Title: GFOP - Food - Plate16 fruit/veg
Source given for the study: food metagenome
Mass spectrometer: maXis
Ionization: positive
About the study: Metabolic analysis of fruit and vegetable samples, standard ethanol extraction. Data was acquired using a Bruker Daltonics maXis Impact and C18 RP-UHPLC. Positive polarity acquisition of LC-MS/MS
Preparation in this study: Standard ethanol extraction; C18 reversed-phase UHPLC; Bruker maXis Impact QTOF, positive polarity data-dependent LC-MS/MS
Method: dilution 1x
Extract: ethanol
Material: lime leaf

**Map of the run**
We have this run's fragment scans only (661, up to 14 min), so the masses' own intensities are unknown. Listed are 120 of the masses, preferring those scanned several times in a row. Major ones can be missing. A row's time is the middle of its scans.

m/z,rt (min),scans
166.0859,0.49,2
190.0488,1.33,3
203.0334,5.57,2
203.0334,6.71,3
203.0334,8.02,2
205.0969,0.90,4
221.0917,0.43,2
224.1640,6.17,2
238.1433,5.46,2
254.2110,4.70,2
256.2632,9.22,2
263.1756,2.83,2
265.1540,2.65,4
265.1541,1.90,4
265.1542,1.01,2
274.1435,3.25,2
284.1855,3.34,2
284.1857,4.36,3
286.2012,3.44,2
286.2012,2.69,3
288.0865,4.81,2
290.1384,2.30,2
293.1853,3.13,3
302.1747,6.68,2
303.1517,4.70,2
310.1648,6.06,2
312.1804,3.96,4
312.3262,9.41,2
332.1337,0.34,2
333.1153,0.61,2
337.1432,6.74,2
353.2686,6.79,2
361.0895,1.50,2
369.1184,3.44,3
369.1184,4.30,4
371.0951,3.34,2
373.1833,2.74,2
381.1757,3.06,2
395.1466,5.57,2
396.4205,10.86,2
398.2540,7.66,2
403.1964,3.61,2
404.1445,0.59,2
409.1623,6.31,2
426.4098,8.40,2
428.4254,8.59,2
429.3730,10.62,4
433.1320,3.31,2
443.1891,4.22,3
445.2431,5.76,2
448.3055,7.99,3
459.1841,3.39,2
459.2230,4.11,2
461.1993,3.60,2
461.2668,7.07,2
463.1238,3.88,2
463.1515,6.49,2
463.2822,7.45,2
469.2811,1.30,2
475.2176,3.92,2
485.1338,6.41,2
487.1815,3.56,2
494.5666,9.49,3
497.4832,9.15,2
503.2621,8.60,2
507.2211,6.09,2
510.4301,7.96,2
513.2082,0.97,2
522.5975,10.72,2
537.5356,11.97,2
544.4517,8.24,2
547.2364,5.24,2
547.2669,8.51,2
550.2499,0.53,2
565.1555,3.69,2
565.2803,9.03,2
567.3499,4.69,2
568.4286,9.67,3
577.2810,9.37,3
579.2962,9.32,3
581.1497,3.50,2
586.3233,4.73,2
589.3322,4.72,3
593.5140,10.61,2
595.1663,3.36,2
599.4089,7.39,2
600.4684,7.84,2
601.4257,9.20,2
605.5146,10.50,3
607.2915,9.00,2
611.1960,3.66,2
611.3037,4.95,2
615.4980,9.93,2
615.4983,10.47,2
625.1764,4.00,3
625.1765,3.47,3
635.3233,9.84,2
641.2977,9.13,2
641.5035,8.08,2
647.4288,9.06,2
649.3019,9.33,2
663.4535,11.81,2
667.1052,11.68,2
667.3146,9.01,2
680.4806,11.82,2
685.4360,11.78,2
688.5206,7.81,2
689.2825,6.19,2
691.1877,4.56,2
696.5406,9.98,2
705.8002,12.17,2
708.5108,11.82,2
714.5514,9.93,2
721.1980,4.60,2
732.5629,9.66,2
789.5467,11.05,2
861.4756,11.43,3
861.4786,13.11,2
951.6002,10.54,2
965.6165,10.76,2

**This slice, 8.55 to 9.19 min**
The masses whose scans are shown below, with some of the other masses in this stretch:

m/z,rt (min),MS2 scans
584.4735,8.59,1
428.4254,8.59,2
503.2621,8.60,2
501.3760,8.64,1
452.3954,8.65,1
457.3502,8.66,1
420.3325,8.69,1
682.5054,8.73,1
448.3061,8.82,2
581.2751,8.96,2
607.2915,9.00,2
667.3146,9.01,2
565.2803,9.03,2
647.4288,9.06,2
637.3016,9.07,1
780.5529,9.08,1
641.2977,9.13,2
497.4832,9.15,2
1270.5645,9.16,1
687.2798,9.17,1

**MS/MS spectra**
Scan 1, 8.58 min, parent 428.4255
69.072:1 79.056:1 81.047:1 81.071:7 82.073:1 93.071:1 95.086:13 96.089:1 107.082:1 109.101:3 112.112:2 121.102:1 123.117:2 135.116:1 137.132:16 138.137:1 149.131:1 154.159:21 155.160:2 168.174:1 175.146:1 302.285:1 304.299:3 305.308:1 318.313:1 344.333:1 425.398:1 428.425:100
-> Ion formula probably C30H54N+.
Assigned peaks: 81.071: C6H9+; 95.086: C7H11+; 109.101: C8H13+; 112.112: C7H14N+; 123.117: C9H15+; 135.116: C10H15+; 137.132: C10H17+; 149.131: C11H17+; 154.159: C10H20N+; 168.174: C11H22N+; 304.299: C21H38N+ (C9H16 lost); 428.425: C30H54N+ (precursor)

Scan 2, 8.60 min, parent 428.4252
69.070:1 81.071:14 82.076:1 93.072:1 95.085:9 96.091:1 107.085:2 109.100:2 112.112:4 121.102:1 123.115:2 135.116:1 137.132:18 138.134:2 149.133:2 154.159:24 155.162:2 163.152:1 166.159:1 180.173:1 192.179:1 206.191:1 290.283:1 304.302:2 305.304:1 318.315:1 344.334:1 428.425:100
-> Ion formula probably C30H54N+.
Assigned peaks: 81.071: C6H9+; 95.085: C7H11+; 107.085: C8H11+; 109.100: C8H13+; 112.112: C7H14N+; 135.116: C10H15+; 137.132: C10H17+; 149.133: C11H17+; 154.159: C10H20N+; 166.159: C11H20N+; 428.425: C30H54N+ (precursor)

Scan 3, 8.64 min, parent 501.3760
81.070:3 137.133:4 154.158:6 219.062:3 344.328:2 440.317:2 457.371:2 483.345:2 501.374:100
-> Ion formula probably C26H54NaO7+. Another ion of the same compound would help confirm this.

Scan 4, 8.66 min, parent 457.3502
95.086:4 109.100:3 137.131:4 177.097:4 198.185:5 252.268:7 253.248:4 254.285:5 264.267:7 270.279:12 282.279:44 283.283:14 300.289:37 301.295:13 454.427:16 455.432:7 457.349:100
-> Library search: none. No confident formula. Low-mass fragments fit 109.100 C8H13+, 95.086 C7H11+.

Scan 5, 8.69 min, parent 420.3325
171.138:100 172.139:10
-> Ion formula probably C22H46NO6+.
Assigned peaks: 171.138: C10H19O2+

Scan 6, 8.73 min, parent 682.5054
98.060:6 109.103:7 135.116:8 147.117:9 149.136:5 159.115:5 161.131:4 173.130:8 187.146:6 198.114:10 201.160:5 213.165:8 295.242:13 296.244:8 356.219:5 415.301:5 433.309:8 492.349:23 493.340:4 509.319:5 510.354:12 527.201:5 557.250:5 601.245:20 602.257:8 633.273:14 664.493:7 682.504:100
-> Ion formula probably C42H68NO6+.

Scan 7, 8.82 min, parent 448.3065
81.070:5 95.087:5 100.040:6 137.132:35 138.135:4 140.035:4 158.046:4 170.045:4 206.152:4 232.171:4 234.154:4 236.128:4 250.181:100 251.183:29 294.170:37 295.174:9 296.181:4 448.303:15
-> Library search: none. No confident formula. Low-mass fragments fit 137.132 C10H17+, 100.040 C4H6NO2+, 81.070 C6H9+.

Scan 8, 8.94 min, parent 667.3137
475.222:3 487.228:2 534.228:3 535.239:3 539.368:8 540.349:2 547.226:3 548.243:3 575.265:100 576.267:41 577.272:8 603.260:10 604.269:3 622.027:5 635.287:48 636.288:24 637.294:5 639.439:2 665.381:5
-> Likely formula C38H42N4O7 ([M+H]+, ion C38H43N4O7+). Likely class: Tetrapyrroles and derivatives.
Assigned peaks: 575.265: C35H35N4O4+ (C3H8O3 lost); 603.260: C36H35N4O5+; 635.287: C37H39N4O6+ (CH4O lost)

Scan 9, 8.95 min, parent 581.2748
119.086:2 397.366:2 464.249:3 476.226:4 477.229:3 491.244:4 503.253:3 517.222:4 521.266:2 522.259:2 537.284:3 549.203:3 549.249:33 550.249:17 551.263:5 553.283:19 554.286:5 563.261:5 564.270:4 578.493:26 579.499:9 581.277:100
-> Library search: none. No confident formula. Precursor loses CH2O to 551.263, CH4O to 549.249.

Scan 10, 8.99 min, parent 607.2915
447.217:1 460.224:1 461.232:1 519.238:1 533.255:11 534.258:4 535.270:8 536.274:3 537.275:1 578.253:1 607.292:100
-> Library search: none. Formula candidates: C35H43O9+, score 0.14.

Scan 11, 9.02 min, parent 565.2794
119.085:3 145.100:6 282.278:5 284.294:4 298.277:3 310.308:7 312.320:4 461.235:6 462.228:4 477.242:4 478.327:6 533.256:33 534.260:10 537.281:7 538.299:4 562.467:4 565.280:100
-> Likely formula C34H36N4O4 ([M+H]+, ion C34H37N4O4+). Likely class: Tetrapyrroles and derivatives. This scan alone may not settle the call.
Assigned peaks: 119.085: C9H11+; 145.100: C11H13+; 461.235: C30H29N4O+ (C4H8O3 lost); 533.256: C33H33N4O3+ (CH4O lost); 565.280: C34H37N4O4+ (precursor)
Candidates for C34H36N4O4 [M+H]+, with the chance of each: 0.08 C=Cc1c2[nH]c(c1C)C=C1NC(=C3c4[nH]c(c(C)c4C(=O)C3C(=O)OC)C=c3[nH]c(c(C=O)c3CC)=C2)C(CC)C1C; 0.03 C=Cc1c2[nH]c(c1C)C=C1NC(=C3c4[nH]c(c(C)c4C(=O)C3C=O)C=c3[nH]c(c(C)c3CC)=C2)C(CCC(=O)O)C1C; 0.89 something else

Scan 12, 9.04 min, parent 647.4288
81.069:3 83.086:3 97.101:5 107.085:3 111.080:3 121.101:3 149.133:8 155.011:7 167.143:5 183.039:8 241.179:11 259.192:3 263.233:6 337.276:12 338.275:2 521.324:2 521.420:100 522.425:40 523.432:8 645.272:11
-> Likely formula C34H63O9P ([M+H]+, ion C34H64O9P+).
Assigned peaks: 97.101: C7H13+; 149.133: C11H17+; 155.011: C3H8O5P+; 167.143: C11H19O+; 241.179: C14H25O3+; 521.420: C32H57O5+ (C2H7O4P lost); 523.432: C32H59O5+ (C2H5O4P lost)
Candidates for C34H63O9P [M+H]+, with the chance of each: 0.11 CCCCCC=CCC=CCCCCCCCC(=O)OC(COC(=O)CCCCCCCCCCO)COP(=O)(O)OCC (in silico); 0.05 CCCCCC=CCC=CCCCCCCCC(=O)OCC(COP(=O)(O)OCC)OC(=O)CCCCCCCCCCO (in silico); 0.84 something else

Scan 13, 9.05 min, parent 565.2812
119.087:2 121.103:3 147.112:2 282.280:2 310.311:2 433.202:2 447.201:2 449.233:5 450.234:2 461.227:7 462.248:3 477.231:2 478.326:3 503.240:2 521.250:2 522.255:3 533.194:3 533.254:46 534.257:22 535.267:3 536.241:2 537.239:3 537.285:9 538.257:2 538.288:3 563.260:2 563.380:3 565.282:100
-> Likely formula C34H36N4O4 ([M+H]+, ion C34H37N4O4+). Likely class: Tetrapyrroles and derivatives.
Assigned peaks: 147.112: C6H15N2O2+; 433.202: C28H25N4O+ (C6H12O3 lost); 447.201: C25H27N4O4+ (C9H10 lost); 449.233: C29H29N4O+ (C5H8O3 lost); 503.240: C32H31N4O2+ (C2H6O2 lost); 533.254: C33H33N4O3+ (CH4O lost); 535.267: C33H35N4O3+ (CH2O lost); 537.285: C33H37N4O3+ (CO lost); 565.282: C34H37N4O4+ (precursor)
Candidates for C34H36N4O4 [M+H]+, with the chance of each: 0.10 C=Cc1c2[nH]c(c1C)C=C1NC(=C3c4[nH]c(c(C)c4C(=O)C3C(=O)OC)C=c3[nH]c(c(C=O)c3CC)=C2)C(CC)C1C; 0.04 C=Cc1c2[nH]c(c1C)C=C1NC(=C3c4[nH]c(c(C)c4C(=O)C3C=O)C=c3[nH]c(c(C)c3CC)=C2)C(CCC(=O)O)C1C; 0.03 C=Cc1c2[nH]c(c1C)C=C1NC(=C3c4[nH]c(c(C)c4C(=O)C3C(=O)OC)C=c3[nH]c(c(C)c3C)=C2)C(CCC=O)C1C; 0.83 something else

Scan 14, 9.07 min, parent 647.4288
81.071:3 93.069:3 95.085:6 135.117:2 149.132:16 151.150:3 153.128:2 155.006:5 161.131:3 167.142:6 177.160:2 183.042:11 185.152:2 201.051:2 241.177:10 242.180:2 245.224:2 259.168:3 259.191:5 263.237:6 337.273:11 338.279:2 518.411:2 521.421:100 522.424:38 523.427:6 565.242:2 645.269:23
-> Likely formula C34H63O9P ([M+H]+, ion C34H64O9P+).
Assigned peaks: 95.085: C7H11+; 149.132: C11H17+; 167.142: C11H19O+; 183.042: C5H12O5P+; 259.191: C14H27O4+; 263.237: C18H31O+; 337.273: C21H37O3+; 521.421: C32H57O5+ (C2H7O4P lost)
Candidates for C34H63O9P [M+H]+, with the chance of each: 0.11 CCCCCC=CCC=CCCCCCCCC(=O)OC(COC(=O)CCCCCCCCCCO)COP(=O)(O)OCC (in silico); 0.05 CCCCCC=CCC=CCCCCCCCC(=O)OCC(COP(=O)(O)OCC)OC(=O)CCCCCCCCCCO (in silico); 0.84 something else

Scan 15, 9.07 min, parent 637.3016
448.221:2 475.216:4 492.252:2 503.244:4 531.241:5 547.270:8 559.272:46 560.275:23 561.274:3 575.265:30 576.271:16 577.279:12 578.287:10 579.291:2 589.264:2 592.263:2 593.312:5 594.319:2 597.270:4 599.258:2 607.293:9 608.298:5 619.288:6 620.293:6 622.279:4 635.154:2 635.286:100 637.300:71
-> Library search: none. Formula candidates: C24H49N2O17+, score 0.23. Precursor loses C2H4O2 to 577.279.

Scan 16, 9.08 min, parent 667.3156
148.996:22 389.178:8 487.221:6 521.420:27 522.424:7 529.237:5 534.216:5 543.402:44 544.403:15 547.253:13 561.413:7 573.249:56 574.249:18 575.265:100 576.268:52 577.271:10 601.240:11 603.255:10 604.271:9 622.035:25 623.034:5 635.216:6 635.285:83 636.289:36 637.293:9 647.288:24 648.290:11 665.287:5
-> Likely formula C38H42N4O7 ([M+H]+, ion C38H43N4O7+). This scan alone may not settle the call.
Assigned peaks: 529.237: C36H33O4+ (C2H10N4O3 lost); 534.216: C36H28N3O2+; 547.253: C30H35N4O6+ (C8H8O lost); 573.249: C35H33N4O4+; 574.249: C36H34N2O5+•; 575.265: C35H35N4O4+ (C3H8O3 lost); 576.268: C32H38N3O7+ (C6H5N lost); 601.240: C36H33N4O5+; 635.285: C37H39N4O6+ (CH4O lost)

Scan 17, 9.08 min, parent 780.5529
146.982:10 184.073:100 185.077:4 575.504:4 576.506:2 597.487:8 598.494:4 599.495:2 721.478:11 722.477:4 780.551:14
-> Ion formula probably C42H80NNaO8P+. Likely class: Glycerophospholipids.
Assigned peaks: 146.982: C2H5NaO4P+; 721.478: C39H71NaO8P+ (C3H9N lost); 780.551: C42H80NNaO8P+ (precursor)

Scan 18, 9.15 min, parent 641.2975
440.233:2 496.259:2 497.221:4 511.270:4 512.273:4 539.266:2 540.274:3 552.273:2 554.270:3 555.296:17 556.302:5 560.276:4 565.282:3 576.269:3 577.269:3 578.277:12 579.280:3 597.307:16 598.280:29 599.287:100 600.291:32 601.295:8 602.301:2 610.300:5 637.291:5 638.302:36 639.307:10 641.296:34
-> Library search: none. No confident formula. Precursor loses C2H2O to 599.287, CO2 to 597.307, C3H2O3 to 555.296.

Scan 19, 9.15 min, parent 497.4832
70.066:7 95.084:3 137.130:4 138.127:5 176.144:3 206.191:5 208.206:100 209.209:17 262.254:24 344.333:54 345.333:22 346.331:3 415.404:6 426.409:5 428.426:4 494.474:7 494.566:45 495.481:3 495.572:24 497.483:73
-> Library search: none. No confident formula. Low-mass fragments fit 138.127 C9H16N+, 70.066 C4H8N+.

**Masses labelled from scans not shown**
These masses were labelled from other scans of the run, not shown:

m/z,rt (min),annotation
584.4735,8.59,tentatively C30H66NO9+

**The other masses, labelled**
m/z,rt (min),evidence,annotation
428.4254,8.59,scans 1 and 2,tentatively C30H54N+
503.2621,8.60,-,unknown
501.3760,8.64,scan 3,tentatively C26H54NaO7+
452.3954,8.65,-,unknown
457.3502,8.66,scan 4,unknown
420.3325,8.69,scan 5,tentatively C22H46NO6+
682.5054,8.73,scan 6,tentatively C42H68NO6+
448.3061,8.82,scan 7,unknown
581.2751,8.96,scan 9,unknown
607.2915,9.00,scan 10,unknown
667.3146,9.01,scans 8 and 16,probably C38H42N4O7 [M+H]+
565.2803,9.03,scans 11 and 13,probably C34H36N4O4 [M+H]+
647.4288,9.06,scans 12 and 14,probably C34H63O9P [M+H]+
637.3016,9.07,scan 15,unknown
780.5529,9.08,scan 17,tentatively C42H80NNaO8P+
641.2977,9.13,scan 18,unknown
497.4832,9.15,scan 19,unknown
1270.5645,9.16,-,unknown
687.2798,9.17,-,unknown